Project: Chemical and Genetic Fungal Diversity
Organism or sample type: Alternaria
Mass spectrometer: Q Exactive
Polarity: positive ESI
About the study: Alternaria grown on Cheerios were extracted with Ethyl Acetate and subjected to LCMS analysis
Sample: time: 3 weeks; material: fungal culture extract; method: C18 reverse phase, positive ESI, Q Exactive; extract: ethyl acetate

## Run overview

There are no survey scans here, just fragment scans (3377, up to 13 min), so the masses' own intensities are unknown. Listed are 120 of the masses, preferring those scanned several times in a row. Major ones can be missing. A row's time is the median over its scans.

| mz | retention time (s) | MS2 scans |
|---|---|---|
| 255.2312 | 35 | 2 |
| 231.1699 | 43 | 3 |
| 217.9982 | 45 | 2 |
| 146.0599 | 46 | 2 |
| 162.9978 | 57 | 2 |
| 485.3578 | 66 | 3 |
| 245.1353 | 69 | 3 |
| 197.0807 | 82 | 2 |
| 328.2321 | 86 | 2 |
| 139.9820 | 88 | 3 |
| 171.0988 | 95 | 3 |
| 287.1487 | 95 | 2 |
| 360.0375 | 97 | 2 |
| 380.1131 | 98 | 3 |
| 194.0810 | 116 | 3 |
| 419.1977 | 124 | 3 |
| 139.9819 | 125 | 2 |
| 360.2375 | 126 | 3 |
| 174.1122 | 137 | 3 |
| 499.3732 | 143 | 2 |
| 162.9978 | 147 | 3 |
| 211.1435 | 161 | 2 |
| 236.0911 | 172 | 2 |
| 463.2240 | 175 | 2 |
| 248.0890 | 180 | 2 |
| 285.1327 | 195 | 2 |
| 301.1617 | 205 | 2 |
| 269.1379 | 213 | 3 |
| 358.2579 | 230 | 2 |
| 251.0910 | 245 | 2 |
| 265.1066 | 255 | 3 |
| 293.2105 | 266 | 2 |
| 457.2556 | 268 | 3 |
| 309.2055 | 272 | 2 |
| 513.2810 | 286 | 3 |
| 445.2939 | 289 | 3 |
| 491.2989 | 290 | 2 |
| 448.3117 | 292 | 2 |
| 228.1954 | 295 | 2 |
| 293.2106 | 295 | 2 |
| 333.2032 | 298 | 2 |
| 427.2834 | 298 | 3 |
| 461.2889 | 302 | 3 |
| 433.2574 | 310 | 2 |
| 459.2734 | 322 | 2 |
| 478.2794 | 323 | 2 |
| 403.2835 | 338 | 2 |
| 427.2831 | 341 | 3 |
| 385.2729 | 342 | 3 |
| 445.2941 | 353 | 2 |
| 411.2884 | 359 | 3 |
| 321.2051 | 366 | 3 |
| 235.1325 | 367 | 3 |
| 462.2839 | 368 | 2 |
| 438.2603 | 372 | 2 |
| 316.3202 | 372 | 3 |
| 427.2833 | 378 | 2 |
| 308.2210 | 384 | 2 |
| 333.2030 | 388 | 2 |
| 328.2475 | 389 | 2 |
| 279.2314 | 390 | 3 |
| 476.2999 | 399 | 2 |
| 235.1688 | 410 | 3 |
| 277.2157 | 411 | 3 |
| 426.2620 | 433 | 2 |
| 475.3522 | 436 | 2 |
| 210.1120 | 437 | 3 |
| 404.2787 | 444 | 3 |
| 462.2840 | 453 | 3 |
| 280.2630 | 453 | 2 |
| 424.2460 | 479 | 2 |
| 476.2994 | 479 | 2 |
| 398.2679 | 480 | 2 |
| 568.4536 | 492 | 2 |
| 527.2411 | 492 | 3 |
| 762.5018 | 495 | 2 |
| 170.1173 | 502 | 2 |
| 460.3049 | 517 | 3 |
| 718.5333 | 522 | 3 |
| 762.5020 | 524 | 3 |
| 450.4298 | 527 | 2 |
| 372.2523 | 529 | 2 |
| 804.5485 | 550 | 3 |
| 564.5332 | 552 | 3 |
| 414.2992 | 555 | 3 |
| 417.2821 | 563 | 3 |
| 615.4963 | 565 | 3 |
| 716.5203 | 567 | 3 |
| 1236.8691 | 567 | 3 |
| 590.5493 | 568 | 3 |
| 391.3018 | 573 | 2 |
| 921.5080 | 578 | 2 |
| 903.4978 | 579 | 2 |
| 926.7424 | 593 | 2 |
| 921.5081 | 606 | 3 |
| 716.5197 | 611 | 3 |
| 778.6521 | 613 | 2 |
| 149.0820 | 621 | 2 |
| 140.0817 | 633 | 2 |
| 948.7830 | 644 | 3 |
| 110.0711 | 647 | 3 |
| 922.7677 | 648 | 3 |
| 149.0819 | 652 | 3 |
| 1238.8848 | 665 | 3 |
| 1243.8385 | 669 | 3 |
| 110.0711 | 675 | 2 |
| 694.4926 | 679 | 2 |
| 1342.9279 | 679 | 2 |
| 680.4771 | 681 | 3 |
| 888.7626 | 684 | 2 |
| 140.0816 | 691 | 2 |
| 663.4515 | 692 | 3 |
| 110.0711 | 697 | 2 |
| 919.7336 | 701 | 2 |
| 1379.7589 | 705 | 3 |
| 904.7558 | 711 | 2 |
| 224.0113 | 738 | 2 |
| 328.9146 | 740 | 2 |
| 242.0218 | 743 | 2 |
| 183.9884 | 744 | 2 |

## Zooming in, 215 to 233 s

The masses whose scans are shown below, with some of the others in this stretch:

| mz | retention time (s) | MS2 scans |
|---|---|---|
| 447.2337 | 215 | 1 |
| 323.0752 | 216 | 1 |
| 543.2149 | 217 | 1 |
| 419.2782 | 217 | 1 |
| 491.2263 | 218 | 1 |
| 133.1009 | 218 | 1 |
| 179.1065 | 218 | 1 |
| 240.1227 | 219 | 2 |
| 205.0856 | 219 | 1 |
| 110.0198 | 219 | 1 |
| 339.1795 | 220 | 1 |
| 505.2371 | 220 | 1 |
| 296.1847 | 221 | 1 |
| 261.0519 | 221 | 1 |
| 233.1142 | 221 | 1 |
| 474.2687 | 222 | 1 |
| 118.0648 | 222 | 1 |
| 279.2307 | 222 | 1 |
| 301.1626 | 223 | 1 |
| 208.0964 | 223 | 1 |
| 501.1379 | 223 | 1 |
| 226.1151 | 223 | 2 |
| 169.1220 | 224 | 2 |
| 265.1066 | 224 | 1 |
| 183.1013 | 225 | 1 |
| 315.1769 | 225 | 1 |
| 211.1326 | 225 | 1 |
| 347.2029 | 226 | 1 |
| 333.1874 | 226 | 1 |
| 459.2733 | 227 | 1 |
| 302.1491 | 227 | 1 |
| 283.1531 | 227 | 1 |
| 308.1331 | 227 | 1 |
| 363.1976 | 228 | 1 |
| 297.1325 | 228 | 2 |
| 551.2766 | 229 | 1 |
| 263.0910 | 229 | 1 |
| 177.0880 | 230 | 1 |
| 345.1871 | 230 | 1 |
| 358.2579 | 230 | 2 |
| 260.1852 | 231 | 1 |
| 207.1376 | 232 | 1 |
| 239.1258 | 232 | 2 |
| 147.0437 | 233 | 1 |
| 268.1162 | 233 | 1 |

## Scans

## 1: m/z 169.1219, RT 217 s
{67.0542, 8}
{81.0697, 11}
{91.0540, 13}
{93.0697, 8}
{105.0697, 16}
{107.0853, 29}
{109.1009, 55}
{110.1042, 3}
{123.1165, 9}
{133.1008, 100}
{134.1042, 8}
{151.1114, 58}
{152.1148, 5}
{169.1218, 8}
Fragments: 151.1114 C10H15O+, 133.1008 C10H13+. Composition C10H17O2+; not identified further. Estimated probability 1.00. Class: Lactones.

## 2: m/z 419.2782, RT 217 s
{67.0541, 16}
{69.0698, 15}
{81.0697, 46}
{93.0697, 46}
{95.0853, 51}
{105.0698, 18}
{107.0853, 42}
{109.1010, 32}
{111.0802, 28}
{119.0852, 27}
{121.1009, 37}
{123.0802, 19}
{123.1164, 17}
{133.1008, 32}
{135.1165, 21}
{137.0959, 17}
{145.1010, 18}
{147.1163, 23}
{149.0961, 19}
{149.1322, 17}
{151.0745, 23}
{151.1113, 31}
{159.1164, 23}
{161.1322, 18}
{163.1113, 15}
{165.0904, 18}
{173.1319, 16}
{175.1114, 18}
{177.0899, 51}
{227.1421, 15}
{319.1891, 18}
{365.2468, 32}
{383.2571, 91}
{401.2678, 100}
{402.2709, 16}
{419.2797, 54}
Assigned product ions: 401.2678 C25H37O4+, 383.2571 C25H35O3+, 177.0899 C11H13O2+, 95.0853 C7H11+, 93.0697 C7H9+, 81.0697 C6H9+. Ion C25H39O5+, likely [M+H]+ of C25H38O5; structure open. Estimated probability 0.86.

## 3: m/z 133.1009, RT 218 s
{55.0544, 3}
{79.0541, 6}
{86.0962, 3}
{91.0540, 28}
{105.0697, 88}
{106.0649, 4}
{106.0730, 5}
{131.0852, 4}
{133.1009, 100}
Assigned product ions: 105.0697 C8H9+, 91.0540 C7H7+, 79.0541 C6H7+. Composition C10H13+; not identified further. Estimated probability 1.00.

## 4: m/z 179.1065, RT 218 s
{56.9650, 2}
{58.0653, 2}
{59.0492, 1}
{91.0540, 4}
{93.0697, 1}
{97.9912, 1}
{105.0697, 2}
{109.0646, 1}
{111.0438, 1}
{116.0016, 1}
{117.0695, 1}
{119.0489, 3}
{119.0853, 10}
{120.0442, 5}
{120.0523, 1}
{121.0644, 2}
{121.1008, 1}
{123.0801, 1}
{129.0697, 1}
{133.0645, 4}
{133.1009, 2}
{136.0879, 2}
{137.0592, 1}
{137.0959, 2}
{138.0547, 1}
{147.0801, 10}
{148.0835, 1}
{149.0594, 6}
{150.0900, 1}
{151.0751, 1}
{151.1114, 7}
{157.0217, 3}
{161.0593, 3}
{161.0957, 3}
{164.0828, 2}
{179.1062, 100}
Peaks explained: 151.1114 C10H15O+, 147.0801 C10H11O+, 119.0853 C9H11+. Composition C11H15O2+; not identified further. Estimated probability 1.00.

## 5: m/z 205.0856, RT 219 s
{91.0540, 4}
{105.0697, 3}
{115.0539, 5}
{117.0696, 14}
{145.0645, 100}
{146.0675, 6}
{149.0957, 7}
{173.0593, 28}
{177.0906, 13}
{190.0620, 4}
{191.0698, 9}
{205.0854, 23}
Assigned product ions: 177.0906 C11H13O2+, 173.0593 C11H9O2+, 145.0645 C10H9O+, 117.0696 C9H9+. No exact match. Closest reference: Sinapyl alcohol, COc1cc(C=CCO)cc(OC)c1O ([M+H-H2O]+ 193.0859), shifted by +12.0000 (+C). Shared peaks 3, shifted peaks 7. Ion formula C12H13O3+. The link is tentative.

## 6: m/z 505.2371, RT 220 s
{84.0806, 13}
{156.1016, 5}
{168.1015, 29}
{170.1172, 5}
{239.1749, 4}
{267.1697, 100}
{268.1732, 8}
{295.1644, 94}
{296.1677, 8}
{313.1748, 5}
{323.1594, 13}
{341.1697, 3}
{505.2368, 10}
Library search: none. Formula candidates: C26H37N2O6S+ 0.14. Low-mass fragments fit 84.0806 C5H10N+.

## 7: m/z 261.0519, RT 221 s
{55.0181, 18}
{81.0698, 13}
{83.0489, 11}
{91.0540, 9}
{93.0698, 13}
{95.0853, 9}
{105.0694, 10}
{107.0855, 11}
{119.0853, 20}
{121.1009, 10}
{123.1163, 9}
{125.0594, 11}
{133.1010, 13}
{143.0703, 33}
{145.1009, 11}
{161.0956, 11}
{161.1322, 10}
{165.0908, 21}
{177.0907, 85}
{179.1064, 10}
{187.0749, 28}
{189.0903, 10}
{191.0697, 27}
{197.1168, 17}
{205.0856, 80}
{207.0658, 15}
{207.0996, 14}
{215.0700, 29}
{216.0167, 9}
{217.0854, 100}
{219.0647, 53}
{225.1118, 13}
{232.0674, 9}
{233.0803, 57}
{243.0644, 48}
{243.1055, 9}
Assigned ions: 205.0856 C12H13O3+, 187.0749 C12H11O2+, 177.0907 C11H13O2+, 143.0703 C7H11O3+. Tentative composition C12H14KO4+. Estimated probability 0.58.

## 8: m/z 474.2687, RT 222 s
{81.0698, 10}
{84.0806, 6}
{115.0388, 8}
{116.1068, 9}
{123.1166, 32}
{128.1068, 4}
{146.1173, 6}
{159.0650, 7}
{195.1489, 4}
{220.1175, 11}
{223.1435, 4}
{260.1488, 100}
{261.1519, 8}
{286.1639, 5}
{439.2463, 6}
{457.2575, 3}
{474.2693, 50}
Assigned product ions: 260.1488 C12H22NO5+, 220.1175 C9H18NO5+, 123.1166 C9H15+, 81.0698 C6H9+. Ion C23H40NO9+, likely [M+H]+ of C23H39NO9; structure open. Estimated probability 0.92. Class: Carboxylic acids and derivatives.
Structure candidates for C23H39NO9 [M+H]+, most likely first: COC(=O)CCC(=O)OCCOCCN1C(C)(C)CC(OC(=O)CCC(=O)OC)CC1(C)C (in silico) (22%) | not listed (78%)

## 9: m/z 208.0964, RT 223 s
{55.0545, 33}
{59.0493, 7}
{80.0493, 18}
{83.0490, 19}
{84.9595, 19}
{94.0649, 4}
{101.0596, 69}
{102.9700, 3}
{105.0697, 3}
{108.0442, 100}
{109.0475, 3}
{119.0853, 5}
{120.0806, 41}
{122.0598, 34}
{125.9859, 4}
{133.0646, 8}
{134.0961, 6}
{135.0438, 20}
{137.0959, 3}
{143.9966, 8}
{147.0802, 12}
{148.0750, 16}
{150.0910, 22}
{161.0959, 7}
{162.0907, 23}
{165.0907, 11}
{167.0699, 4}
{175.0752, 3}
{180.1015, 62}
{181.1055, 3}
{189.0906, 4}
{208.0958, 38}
Fragment formulas: 180.1015 C10H14NO2+, 122.0598 C7H8NO+, 120.0806 C8H10N+, 108.0442 C6H6NO+, 101.0596 C5H9O2+, 55.0545 C4H7+. Composition C11H14NO3+; not identified further. Estimated probability 0.99.

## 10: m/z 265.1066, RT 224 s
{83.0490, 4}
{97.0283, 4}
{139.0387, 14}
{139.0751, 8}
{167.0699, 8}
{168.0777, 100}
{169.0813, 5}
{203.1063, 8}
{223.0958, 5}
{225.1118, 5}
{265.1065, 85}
Assigned ions: 203.1063 C13H15O2+, 167.0699 C9H11O3+, 139.0387 C7H7O3+. Composition C14H17O5+; not identified further. Estimated probability 0.99. Class: Pyrans.

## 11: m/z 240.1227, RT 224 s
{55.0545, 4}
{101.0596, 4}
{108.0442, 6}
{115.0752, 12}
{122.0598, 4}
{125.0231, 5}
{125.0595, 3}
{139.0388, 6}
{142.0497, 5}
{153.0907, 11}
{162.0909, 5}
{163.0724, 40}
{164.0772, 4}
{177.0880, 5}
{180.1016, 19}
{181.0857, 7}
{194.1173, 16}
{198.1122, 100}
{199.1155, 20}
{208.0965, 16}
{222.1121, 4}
Fragment formulas: 198.1122 C10H16NO3+, 180.1016 C10H14NO2+. Ion C12H18NO4+, likely [M+H]+ of C12H17NO4; structure open. Estimated probability 0.94.

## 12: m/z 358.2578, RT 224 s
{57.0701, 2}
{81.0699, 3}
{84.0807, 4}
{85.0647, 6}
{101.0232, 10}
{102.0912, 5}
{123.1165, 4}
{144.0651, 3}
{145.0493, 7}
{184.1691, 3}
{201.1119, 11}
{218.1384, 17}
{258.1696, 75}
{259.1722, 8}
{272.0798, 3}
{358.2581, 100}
Fragment formulas: 258.1696 C13H24NO4+, 218.1384 C10H20NO4+, 201.1119 C10H17O4+. Ion C19H36NO5+, likely [M+H]+ of C19H35NO5; structure open. Estimated probability 0.98.
Structure candidates for C19H35NO5 [M+H]+, most likely first: CCCCOC(=O)CCC(=O)OCCN1C(C)(C)CC(O)CC1(C)C (in silico) (20%) | CC(C)COC(=O)CCC(=O)OCCN1C(C)(C)CC(O)CC1(C)C (in silico) (3%) | not listed (77%)

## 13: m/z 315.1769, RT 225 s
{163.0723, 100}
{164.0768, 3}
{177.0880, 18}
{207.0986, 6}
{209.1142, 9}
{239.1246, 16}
Composition C12H23N6O4+; not identified further. This ion alone may not settle the call. Estimated probability 0.95.

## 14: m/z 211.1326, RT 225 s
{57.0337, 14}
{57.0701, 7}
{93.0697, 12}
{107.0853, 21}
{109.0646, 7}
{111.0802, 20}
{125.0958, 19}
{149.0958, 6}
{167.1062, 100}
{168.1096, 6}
Assigned ions: 167.1062 C10H15O2+, 111.0802 C7H11O+, 107.0853 C8H11+. Composition C12H19O3+; not identified further. Estimated probability 1.00.

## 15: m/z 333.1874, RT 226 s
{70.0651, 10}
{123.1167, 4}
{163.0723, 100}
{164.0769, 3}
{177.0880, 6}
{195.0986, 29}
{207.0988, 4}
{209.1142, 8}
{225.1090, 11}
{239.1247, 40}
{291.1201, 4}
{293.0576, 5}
Fragment formulas: 239.1247 C9H15N6O2+, 177.0880 C7H9N6+, 163.0723 C6H7N6+, 70.0651 C4H8N+. Ion C12H25N6O5+, likely [M+H]+ of C12H24N6O5; structure open. Estimated probability 0.94.
Structure candidates for C12H24N6O5 [M+H]+, most likely first: COCN(COC)c1nc(NCO)nc(N(COC)COC)n1 (47%) | COCNc1nc(N(CO)COC)nc(N(COC)COC)n1 (30%) | not listed (23%)

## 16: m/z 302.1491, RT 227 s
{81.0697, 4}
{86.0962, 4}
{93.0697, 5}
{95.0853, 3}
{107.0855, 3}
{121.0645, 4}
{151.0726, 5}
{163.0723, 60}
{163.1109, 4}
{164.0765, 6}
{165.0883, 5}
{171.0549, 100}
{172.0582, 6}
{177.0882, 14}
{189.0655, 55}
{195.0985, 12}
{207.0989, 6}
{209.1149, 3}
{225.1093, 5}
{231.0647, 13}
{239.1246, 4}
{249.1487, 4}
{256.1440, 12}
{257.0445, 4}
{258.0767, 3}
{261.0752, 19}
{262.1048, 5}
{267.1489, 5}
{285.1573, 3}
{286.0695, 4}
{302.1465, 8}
Peaks explained: 256.1440 C15H18N3O+, 189.0655 C10H9N2O2+, 171.0549 C10H7N2O+, 93.0697 C7H9+. Ion C16H20N3O3+, likely [M+H]+ of C16H19N3O3; structure open. Estimated probability 0.94. Class: Carboxylic acids and derivatives.

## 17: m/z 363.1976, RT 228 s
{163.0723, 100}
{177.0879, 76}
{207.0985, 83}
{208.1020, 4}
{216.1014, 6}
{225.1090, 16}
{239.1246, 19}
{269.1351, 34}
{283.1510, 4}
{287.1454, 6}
Peaks explained: 287.1454 C10H19N6O4+, 269.1351 C10H17N6O3+, 177.0879 C7H9N6+, 163.0723 C6H7N6+. Ion C13H27N6O6+, likely [M+H]+ of C13H26N6O6; structure open. Estimated probability 0.94. Class: Organonitrogen compounds.
Structure candidates for C13H26N6O6 [M+H]+, most likely first: COCN(CO)c1nc(N(CO)COC)nc(N(COC)COC)n1 (46%) | COCN(COC)c1nc(N(CO)CO)nc(N(COC)COC)n1 (23%) | not listed (31%)

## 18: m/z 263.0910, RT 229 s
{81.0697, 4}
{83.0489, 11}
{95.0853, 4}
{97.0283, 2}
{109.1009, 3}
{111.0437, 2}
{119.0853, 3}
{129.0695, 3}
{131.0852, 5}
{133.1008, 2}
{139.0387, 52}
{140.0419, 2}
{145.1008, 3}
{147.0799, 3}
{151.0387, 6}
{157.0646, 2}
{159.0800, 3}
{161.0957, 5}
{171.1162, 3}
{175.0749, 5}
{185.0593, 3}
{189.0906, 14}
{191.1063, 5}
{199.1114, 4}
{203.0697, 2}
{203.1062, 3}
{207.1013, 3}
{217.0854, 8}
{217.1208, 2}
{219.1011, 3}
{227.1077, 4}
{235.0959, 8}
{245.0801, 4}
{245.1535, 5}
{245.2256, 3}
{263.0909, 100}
Assigned product ions: 189.0906 C12H13O2+, 139.0387 C7H7O3+. Composition C14H15O5+; not identified further. Estimated probability 1.00.

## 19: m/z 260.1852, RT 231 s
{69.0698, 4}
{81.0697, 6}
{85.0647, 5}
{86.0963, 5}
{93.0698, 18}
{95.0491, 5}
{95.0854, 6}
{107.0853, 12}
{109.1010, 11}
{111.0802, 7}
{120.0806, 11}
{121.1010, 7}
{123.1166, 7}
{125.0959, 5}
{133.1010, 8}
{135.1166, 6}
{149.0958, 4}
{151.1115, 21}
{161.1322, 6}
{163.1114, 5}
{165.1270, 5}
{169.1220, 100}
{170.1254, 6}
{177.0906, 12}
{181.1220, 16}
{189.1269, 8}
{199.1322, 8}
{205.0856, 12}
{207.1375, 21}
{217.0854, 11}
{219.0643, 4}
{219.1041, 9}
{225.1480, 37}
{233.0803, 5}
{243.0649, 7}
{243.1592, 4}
Assigned product ions: 225.1480 C13H21O3+, 207.1375 C13H19O2+, 181.1220 C11H17O2+, 169.1220 C10H17O2+, 151.1115 C10H15O+, 93.0698 C7H9+. Ion C13H26NO4+, likely [M+NH4]+ of C13H22O4; structure open. Estimated probability 0.99.

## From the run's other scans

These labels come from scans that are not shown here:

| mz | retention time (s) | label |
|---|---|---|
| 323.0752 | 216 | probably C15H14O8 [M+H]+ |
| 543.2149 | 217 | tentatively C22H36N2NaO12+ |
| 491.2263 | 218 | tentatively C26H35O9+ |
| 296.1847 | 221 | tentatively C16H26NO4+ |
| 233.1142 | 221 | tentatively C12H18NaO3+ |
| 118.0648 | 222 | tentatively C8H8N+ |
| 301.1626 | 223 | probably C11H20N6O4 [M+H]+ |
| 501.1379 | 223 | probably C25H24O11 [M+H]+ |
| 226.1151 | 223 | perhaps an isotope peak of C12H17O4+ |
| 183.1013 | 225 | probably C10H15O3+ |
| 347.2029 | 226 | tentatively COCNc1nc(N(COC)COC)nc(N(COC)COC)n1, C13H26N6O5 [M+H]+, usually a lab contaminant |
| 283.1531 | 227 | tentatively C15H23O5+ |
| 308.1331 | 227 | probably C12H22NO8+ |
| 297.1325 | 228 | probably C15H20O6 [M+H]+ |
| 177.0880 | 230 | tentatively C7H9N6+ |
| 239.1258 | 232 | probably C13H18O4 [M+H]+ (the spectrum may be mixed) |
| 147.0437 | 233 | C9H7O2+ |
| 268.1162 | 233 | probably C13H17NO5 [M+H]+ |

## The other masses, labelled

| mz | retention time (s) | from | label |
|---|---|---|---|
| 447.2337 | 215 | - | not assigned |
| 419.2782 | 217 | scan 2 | probably C25H38O5 [M+H]+ |
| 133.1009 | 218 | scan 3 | C10H13+ |
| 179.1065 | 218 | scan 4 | C11H15O2+ |
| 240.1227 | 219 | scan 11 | probably C12H17NO4 [M+H]+ |
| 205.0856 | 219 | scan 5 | C12H13O3+ |
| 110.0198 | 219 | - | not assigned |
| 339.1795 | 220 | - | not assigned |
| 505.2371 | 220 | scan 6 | not assigned |
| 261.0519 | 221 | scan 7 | tentatively C12H14KO4+ |
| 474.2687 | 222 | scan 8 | probably C23H39NO9 [M+H]+ |
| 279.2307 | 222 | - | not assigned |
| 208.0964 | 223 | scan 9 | C11H14NO3+ |
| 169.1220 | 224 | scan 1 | C10H17O2+ |
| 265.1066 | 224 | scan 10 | C14H17O5+ |
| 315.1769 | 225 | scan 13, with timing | probably [M+H-H2O]+ of the molecule that gives 333.1874 (C12H24N6O5) |
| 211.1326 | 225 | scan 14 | C12H19O3+ |
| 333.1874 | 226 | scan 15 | probably C12H24N6O5 [M+H]+ |
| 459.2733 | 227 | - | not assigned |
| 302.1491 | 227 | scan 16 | probably C16H19N3O3 [M+H]+ |
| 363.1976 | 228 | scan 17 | probably C13H26N6O6 [M+H]+ |
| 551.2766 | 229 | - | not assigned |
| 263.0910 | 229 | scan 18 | C14H15O5+ |
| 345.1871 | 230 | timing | probably [M+H-H2O]+ of the molecule that gives 363.1976 (C13H26N6O6) |
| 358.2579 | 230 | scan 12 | probably C19H35NO5 [M+H]+ |
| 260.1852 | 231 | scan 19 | probably C13H22O4 [M+NH4]+ |
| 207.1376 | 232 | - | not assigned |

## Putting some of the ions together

- At 226 s, 2 masses probably come from one molecule, C12H24N6O5: 333.1874 [M+H]+ and 315.1769 [M+H-H2O]+.
- At 228 s, 2 masses probably come from one molecule, C13H26N6O6: 363.1976 [M+H]+ and 345.1871 [M+H-H2O]+.